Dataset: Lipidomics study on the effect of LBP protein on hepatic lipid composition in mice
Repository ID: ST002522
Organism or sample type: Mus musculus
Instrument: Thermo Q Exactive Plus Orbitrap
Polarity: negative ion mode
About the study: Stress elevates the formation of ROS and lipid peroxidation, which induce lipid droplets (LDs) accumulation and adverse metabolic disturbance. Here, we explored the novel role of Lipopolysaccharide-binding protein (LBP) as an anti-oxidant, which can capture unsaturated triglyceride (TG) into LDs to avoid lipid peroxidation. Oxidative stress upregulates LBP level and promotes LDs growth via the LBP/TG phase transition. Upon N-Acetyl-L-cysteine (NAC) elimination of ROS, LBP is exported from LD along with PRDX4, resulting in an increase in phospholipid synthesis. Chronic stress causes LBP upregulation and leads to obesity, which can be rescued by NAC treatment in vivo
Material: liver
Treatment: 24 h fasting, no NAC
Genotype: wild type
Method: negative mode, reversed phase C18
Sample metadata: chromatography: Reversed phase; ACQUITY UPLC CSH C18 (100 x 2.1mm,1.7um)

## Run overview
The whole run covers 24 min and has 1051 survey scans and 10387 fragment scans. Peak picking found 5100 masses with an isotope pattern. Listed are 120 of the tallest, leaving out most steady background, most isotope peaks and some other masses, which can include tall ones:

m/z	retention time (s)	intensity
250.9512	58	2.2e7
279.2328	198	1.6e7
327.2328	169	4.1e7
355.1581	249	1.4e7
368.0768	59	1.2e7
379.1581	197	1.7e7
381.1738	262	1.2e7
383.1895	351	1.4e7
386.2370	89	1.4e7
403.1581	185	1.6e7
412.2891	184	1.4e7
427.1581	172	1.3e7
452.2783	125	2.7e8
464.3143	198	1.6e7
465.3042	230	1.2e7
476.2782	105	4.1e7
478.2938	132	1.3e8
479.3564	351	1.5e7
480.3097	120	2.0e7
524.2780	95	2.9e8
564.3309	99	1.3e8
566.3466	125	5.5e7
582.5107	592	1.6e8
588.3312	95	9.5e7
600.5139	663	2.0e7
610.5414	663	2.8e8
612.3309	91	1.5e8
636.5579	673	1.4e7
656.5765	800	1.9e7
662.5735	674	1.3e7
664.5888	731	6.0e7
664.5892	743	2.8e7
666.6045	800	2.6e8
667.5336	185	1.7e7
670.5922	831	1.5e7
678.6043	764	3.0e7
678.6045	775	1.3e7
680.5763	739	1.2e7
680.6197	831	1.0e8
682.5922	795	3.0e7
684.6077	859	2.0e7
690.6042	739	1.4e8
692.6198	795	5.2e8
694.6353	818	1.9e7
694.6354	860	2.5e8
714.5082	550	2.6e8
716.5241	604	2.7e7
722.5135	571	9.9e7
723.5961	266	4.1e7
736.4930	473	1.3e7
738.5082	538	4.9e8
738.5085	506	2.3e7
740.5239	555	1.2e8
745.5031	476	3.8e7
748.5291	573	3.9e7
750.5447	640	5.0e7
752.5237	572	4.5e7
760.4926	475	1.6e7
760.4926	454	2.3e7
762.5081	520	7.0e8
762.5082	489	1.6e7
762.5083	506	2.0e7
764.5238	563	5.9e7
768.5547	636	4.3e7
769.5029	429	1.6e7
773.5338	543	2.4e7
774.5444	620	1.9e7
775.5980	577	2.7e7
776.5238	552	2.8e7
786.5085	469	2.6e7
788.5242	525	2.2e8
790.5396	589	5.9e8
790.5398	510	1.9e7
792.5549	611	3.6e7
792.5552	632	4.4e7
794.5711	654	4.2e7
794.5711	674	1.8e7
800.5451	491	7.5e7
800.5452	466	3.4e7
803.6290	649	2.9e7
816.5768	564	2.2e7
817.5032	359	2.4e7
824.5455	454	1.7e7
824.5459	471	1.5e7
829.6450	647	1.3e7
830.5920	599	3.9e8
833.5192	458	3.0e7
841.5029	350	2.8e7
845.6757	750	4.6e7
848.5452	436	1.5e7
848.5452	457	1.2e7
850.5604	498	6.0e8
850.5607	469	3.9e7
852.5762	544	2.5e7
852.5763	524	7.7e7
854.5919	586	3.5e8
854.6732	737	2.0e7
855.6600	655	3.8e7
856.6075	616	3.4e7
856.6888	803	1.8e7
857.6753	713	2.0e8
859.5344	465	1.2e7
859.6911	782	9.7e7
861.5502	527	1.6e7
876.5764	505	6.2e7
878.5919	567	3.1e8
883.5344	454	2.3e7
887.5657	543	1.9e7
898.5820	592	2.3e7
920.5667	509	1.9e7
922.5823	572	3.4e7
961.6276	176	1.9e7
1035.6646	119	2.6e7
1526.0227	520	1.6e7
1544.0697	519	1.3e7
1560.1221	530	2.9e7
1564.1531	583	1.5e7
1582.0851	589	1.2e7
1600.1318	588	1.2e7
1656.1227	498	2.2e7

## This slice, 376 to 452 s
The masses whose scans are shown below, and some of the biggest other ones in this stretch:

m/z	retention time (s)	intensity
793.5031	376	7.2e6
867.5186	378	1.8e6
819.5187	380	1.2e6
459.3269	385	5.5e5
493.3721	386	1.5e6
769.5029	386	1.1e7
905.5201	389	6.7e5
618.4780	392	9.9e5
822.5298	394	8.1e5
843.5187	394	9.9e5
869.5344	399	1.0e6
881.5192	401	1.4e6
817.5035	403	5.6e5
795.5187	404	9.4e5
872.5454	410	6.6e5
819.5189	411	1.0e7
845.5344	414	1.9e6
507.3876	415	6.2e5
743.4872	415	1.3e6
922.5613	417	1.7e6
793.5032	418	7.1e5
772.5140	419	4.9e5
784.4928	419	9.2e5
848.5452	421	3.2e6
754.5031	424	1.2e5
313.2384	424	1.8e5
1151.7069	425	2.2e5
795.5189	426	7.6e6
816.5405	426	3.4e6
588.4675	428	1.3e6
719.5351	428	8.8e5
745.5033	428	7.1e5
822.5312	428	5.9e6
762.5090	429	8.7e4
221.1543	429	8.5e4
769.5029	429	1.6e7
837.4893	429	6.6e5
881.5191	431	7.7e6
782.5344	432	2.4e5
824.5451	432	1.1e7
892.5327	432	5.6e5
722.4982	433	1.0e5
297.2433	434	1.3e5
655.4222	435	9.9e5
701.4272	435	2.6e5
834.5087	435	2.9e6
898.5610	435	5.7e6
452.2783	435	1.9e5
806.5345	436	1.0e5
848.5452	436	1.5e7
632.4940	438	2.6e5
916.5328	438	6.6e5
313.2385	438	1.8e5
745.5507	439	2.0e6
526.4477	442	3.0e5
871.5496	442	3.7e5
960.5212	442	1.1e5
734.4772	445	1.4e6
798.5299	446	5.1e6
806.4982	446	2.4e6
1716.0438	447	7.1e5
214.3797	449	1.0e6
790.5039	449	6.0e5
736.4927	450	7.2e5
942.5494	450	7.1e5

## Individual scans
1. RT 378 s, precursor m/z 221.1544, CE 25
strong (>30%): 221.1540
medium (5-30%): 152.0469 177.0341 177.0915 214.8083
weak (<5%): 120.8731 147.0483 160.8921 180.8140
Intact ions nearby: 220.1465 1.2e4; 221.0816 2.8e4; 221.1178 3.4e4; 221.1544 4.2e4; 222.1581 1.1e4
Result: The ion is C14H21O2-. Possibly formed in the source. The spectrum may be mixed.

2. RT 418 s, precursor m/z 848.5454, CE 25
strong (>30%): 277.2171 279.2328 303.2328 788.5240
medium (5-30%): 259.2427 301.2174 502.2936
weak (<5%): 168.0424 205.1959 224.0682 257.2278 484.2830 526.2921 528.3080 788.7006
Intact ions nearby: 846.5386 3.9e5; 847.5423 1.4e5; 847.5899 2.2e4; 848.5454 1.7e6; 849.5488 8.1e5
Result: Fragment formulas: 788.5240 C45H75NO8P-, 303.2328 C20H31O2-, 279.2328 C18H31O2-, 277.2171 C18H29O2-. Lipid: PC 18:3_20:4 (C46H78NO8P, [M+HCOO]-). Double-bond positions are not determined.

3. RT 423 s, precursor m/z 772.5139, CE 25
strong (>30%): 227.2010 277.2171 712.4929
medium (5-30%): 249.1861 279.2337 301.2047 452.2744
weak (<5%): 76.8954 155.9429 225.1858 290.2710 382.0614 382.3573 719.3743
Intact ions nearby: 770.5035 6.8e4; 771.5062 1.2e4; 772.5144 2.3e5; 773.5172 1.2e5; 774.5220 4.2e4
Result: Fragment formulas: 712.4929 C39H71NO8P-, 277.2171 C18H29O2-. Lipid: PC 14:0_18:3 (C40H74NO8P, [M+HCOO]-).

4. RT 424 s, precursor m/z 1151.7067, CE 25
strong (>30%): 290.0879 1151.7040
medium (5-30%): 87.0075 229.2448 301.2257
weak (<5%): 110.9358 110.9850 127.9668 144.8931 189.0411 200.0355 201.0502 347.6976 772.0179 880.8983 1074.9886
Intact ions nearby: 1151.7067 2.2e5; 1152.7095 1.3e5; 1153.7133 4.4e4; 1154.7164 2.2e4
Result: C57H103N2O21-; most likely C57H104N2O21 as [M-H]-. No structure assigned. A better scan would help confirm this. Estimated probability 0.88.

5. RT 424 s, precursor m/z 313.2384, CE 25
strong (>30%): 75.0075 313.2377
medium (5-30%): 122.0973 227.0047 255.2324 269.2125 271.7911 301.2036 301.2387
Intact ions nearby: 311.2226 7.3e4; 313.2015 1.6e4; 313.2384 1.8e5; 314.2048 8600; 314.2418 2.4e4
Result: Fragment formulas: 269.2125 C16H29O3-, 255.2324 C16H31O2-. C18H33O4-; most likely C18H34O4 as [M-H]-. No structure assigned.

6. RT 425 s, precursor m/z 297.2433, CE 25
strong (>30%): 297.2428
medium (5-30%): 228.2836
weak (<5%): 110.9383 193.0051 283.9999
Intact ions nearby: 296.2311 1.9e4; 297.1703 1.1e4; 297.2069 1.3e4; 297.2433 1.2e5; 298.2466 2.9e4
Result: Best ion formula, uncertain: C18H33O3-.

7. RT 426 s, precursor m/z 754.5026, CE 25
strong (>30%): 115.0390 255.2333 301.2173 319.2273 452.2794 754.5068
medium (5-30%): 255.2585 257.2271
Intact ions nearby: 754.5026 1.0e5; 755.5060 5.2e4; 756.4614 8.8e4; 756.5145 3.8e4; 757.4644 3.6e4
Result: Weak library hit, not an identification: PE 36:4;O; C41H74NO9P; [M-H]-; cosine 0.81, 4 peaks. Ranked ion formulas (unconfirmed): C43H68N3O8- 0.08.

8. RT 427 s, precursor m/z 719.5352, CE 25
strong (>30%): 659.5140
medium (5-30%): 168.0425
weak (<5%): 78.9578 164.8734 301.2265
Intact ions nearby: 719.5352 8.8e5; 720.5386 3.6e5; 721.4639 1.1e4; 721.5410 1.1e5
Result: SM 32:1;O2, C37H75N2O6P, [M+HCOO]-; sphingomyelin by its class-specific fragments. Only the total of carbons and double bonds is known.

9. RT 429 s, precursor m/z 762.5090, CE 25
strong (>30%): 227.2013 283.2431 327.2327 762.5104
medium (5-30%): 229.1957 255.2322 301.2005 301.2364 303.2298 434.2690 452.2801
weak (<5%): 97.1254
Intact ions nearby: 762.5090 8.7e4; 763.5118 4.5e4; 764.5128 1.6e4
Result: Fragment formulas: 327.2327 C22H31O2-, 227.2013 C14H27O2-. The ion is C43H73NO8P-. Estimated probability 1.00. Likely class: Glycerophospholipids.

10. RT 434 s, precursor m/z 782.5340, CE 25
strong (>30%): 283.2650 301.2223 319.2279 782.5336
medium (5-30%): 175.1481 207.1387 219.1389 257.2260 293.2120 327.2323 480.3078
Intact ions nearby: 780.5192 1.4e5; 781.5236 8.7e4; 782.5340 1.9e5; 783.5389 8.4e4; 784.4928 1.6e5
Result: Assigned product ions: 327.2323 C22H31O2-, 319.2279 C20H31O3-, 283.2650 C18H35O2-. C43H77NO9P-; most likely C43H78NO9P as [M-H]-. No structure assigned. Estimated probability 0.98. Likely class: Glycerophospholipids.

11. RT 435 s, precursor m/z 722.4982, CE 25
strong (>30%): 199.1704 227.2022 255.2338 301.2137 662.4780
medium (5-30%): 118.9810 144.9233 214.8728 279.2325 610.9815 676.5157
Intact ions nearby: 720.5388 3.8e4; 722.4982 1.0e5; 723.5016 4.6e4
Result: Assigned ions: 662.4780 C35H69NO8P-, 279.2325 C18H31O2-, 227.2022 C14H27O2-, 199.1704 C12H23O2-. PC 28:0, C36H72NO8P, [M+HCOO]-; phosphatidylcholine by its class-specific fragments.

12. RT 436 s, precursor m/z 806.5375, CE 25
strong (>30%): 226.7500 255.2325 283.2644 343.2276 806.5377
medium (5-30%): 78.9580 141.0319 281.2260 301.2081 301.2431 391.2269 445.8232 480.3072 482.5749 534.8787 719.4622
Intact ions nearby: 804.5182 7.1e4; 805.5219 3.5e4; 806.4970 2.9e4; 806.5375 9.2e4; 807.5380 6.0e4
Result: A weak lead: PE 40:6;O, C45H78NO9P, [M-H]-. A better scan would help confirm this. Estimated probability 0.68.

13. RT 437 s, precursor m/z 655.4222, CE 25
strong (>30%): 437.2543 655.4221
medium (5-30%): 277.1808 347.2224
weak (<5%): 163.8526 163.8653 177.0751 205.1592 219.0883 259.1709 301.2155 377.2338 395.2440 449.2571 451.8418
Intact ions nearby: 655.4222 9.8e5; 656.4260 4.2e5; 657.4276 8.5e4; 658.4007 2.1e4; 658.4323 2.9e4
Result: Fragment formulas: 437.2543 C24H37O7-, 347.2224 C21H31O4-. [M-H]- of C39H60O8; a weak lead is CC(C)(C)c1cc(CCC(=O)OCC(CO)(CO)COC(=O)CCc2cc(C(C)(C)C)c(O)c(C(C)(C)C)c2)cc(C(C)(C)C)c1O or something close to it. Estimated probability 0.53.
Possible structures for C39H60O8 [M-H]- (probability): 0.38 CC(C)(C)c1cc(CCC(=O)OCC(CO)(CO)COC(=O)CCc2cc(C(C)(C)C)c(O)c(C(C)(C)C)c2)cc(C(C)(C)C)c1O; 0.62 not listed

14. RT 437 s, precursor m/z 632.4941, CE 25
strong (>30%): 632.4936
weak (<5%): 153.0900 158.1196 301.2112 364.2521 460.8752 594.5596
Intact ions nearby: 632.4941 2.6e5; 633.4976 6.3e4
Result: Best ion formula, uncertain: C35H70NO6S-. A better scan would help confirm this.

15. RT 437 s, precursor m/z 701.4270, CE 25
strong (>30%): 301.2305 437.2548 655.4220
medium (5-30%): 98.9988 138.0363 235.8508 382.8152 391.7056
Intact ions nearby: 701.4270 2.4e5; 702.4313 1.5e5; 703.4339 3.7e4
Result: Comes out with scan 13, and the two masses fit one molecule, C39H60O8, as [M-H]- there and [M+HCOO]- here. That would make the ion C40H61O10-.

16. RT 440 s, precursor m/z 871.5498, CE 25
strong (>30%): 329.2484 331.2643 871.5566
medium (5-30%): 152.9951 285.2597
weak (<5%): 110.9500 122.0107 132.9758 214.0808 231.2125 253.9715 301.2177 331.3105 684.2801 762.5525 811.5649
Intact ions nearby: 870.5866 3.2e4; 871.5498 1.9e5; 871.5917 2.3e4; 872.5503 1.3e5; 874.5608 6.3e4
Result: Peaks explained: 331.2643 C22H35O2-, 329.2484 C22H33O2-, 152.9951 C3H6O5P-. The fragments point to phosphatidylglycerol (or its isomer BMP): PG 22:4_22:5, C50H81O10P, [M-H]-.

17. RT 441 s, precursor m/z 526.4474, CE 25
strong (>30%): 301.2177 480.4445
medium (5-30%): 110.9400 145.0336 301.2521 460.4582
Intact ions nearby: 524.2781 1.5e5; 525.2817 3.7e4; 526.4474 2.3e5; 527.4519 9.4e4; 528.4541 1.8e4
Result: The ion is C31H60NO5-. A better scan would help confirm this. Some main peaks are unassigned, so the spectrum may be mixed.

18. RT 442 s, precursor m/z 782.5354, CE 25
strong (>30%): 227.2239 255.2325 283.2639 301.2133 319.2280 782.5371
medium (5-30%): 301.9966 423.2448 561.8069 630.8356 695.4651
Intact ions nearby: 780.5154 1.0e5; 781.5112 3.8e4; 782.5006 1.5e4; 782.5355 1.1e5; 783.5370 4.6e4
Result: Peaks explained: 319.2280 C20H31O3-, 283.2639 C18H35O2-. A weak lead: PE 38:4;O, C43H78NO9P, [M-H]-. Estimated probability 0.51.

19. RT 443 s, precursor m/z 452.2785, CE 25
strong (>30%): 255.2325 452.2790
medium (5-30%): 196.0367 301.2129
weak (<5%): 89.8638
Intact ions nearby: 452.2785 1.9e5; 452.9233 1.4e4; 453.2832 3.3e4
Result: Likely the lipid LPE 16:0 (C21H44NO7P, [M-H]-). Estimated probability 0.79.

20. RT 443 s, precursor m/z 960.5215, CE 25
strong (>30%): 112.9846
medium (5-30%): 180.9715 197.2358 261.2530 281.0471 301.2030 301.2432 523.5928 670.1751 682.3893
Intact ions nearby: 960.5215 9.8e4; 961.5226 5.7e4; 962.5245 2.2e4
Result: Best ion formula, uncertain: C49H78F3NO12P-. This ion alone may not settle the call. Estimated probability 0.89.

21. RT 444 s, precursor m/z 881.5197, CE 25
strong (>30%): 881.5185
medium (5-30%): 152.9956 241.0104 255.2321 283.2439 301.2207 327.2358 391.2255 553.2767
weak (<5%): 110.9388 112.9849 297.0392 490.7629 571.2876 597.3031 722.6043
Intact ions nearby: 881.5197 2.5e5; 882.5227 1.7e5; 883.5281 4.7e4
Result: Peaks explained: 597.3031 C27H50O12P-, 553.2767 C25H46O11P-, 391.2255 C19H36O6P-, 283.2439 C21H31-, 255.2321 C16H31O2-, 152.9956 C3H6O5P-. The ion is C47H78O13P-.

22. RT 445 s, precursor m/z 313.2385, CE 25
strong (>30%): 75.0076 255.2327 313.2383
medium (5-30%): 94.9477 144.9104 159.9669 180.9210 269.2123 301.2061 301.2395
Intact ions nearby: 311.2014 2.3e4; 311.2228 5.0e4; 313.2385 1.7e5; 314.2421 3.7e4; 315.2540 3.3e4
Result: Fragment formulas: 269.2123 C16H29O3-, 255.2327 C16H31O2-. C18H33O4-; most likely C18H34O4 as [M-H]-. No structure assigned.

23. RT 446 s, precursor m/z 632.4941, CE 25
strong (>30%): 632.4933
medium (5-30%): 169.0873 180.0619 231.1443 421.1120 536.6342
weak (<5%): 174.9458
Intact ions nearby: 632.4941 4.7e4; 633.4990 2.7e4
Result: Best ion formula, uncertain: C35H70NO6S-. A better scan would help confirm this.

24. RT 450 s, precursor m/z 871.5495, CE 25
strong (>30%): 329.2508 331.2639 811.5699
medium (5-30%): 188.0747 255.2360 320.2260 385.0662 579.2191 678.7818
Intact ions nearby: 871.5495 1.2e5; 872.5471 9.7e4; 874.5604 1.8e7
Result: Best ion formula, uncertain: C50H80O10P-.

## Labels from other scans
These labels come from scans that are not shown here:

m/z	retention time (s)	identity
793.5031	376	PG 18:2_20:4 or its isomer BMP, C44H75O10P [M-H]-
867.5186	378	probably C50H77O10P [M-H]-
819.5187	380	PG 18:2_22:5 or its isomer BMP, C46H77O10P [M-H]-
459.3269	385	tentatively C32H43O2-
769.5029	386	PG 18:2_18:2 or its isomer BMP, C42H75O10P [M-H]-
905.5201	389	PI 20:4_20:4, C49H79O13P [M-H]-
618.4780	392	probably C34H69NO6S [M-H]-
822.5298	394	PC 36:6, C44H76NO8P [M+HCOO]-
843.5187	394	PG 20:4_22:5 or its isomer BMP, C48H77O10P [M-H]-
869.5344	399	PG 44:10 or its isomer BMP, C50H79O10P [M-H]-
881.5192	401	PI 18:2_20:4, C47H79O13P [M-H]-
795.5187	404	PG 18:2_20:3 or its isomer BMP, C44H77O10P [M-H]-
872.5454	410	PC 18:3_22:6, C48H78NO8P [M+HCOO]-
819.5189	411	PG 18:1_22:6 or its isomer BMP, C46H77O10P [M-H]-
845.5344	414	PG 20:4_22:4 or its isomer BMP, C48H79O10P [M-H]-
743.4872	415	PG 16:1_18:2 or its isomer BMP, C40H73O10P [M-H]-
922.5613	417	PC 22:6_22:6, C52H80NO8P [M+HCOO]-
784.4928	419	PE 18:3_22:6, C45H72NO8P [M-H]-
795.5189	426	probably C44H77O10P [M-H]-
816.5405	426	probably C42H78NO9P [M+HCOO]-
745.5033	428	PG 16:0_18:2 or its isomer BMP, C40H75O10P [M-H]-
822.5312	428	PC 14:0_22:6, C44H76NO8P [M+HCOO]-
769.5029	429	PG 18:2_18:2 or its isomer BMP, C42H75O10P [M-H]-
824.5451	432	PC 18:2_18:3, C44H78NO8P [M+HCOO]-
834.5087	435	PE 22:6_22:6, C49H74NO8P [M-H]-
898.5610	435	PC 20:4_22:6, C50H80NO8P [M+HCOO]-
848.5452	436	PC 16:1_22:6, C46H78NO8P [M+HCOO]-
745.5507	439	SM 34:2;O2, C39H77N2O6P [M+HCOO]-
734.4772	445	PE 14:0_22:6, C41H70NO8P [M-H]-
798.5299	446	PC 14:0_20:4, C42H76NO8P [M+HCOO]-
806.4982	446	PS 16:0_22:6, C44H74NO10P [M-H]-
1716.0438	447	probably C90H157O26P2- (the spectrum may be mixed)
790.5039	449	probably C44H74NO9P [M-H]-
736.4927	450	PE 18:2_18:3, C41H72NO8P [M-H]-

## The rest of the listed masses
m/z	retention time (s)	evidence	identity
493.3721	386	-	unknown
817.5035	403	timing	probably [M+Na-2H]- of the molecule that gives 795.5187 (PG 18:2_20:3 or its isomer BMP)
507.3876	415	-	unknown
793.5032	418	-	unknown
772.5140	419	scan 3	PC 14:0_18:3, C40H74NO8P [M+HCOO]-
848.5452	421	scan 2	PC 18:3_20:4, C46H78NO8P [M+HCOO]-
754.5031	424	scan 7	unknown
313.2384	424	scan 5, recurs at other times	probably C18H34O4 [M-H]- (perhaps background, or a peak's tail)
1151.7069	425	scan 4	probably C57H104N2O21 [M-H]-
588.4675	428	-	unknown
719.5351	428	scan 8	SM 32:1;O2, C37H75N2O6P [M+HCOO]-
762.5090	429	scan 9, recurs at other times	C43H73NO8P- (perhaps background, or a peak's tail)
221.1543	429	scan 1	probably C14H21O2- (the spectrum may be mixed)
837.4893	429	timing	probably [M-H+HCOONa]- of the molecule that gives 769.5029 (PG 18:2_18:2 or its isomer BMP)
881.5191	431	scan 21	probably C47H78O13P-
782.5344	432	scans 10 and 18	tentatively PE 38:4;O, C43H78NO9P [M-H]-
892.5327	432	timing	probably [M+HCOO+HCOONa]- of the molecule that gives 824.5451 (PC 18:2_18:3)
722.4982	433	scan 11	PC 28:0, C36H72NO8P [M+HCOO]-
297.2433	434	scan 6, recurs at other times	tentatively C18H33O3- (perhaps background, or a peak's tail)
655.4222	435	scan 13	tentatively CC(C)(C)c1cc(CCC(=O)OCC(CO)(CO)COC(=O)CCc2cc(C(C)(C)C)c(O)c(C(C)(C)C)c2)cc(C(C)(C)C)c1O or an isomer, C39H60O8 [M-H]-, usually a lab contaminant
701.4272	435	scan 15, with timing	probably [M+HCOO]- of the molecule that gives 655.4222 (C39H60O8), usually a lab contaminant
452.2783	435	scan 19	likely LPE 16:0, C21H44NO7P [M-H]-
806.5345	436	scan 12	tentatively PE 40:6;O, C45H78NO9P [M-H]-
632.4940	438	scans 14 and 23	tentatively C35H70NO6S-
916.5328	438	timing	probably [M+HCOO+HCOONa]- of the molecule that gives 848.5452 (PC 16:1_22:6)
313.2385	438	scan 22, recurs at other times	probably C18H34O4 [M-H]- (perhaps background, or a peak's tail)
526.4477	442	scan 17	probably C31H60NO5- (the spectrum may be mixed)
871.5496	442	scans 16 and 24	PG 22:4_22:5 or its isomer BMP, C50H81O10P [M-H]-
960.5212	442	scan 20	tentatively C49H78F3NO12P-
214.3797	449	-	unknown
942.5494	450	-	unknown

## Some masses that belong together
- At 404 s, 2 masses probably come from one molecule, PG 18:2_20:3 or its isomer BMP (C44H77O10P): 795.5187 [M-H]- and 817.5035 [M+Na-2H]-.
- At 429 s, 2 masses probably come from one molecule, PG 18:2_18:2 or its isomer BMP (C42H75O10P): 769.5029 [M-H]- and 837.4893 [M-H+HCOONa]-.
- At 432 s, 2 masses probably come from one molecule, PC 18:2_18:3 (C44H78NO8P): 824.5451 [M+HCOO]- and 892.5327 [M+HCOO+HCOONa]-.
- At 435 s, 2 masses probably come from one molecule, tentatively CC(C)(C)c1cc(CCC(=O)OCC(CO)(CO)COC(=O)CCc2cc(C(C)(C)C)c(O)c(C(C)(C)C)c2)cc(C(C)(C)C)c1O or an isomer (C39H60O8), usually a lab contaminant: 655.4222 [M-H]- and 701.4272 [M+HCOO]-.
- At 436 s, 2 masses probably come from one molecule, PC 16:1_22:6 (C46H78NO8P): 848.5452 [M+HCOO]- and 916.5328 [M+HCOO+HCOONa]-.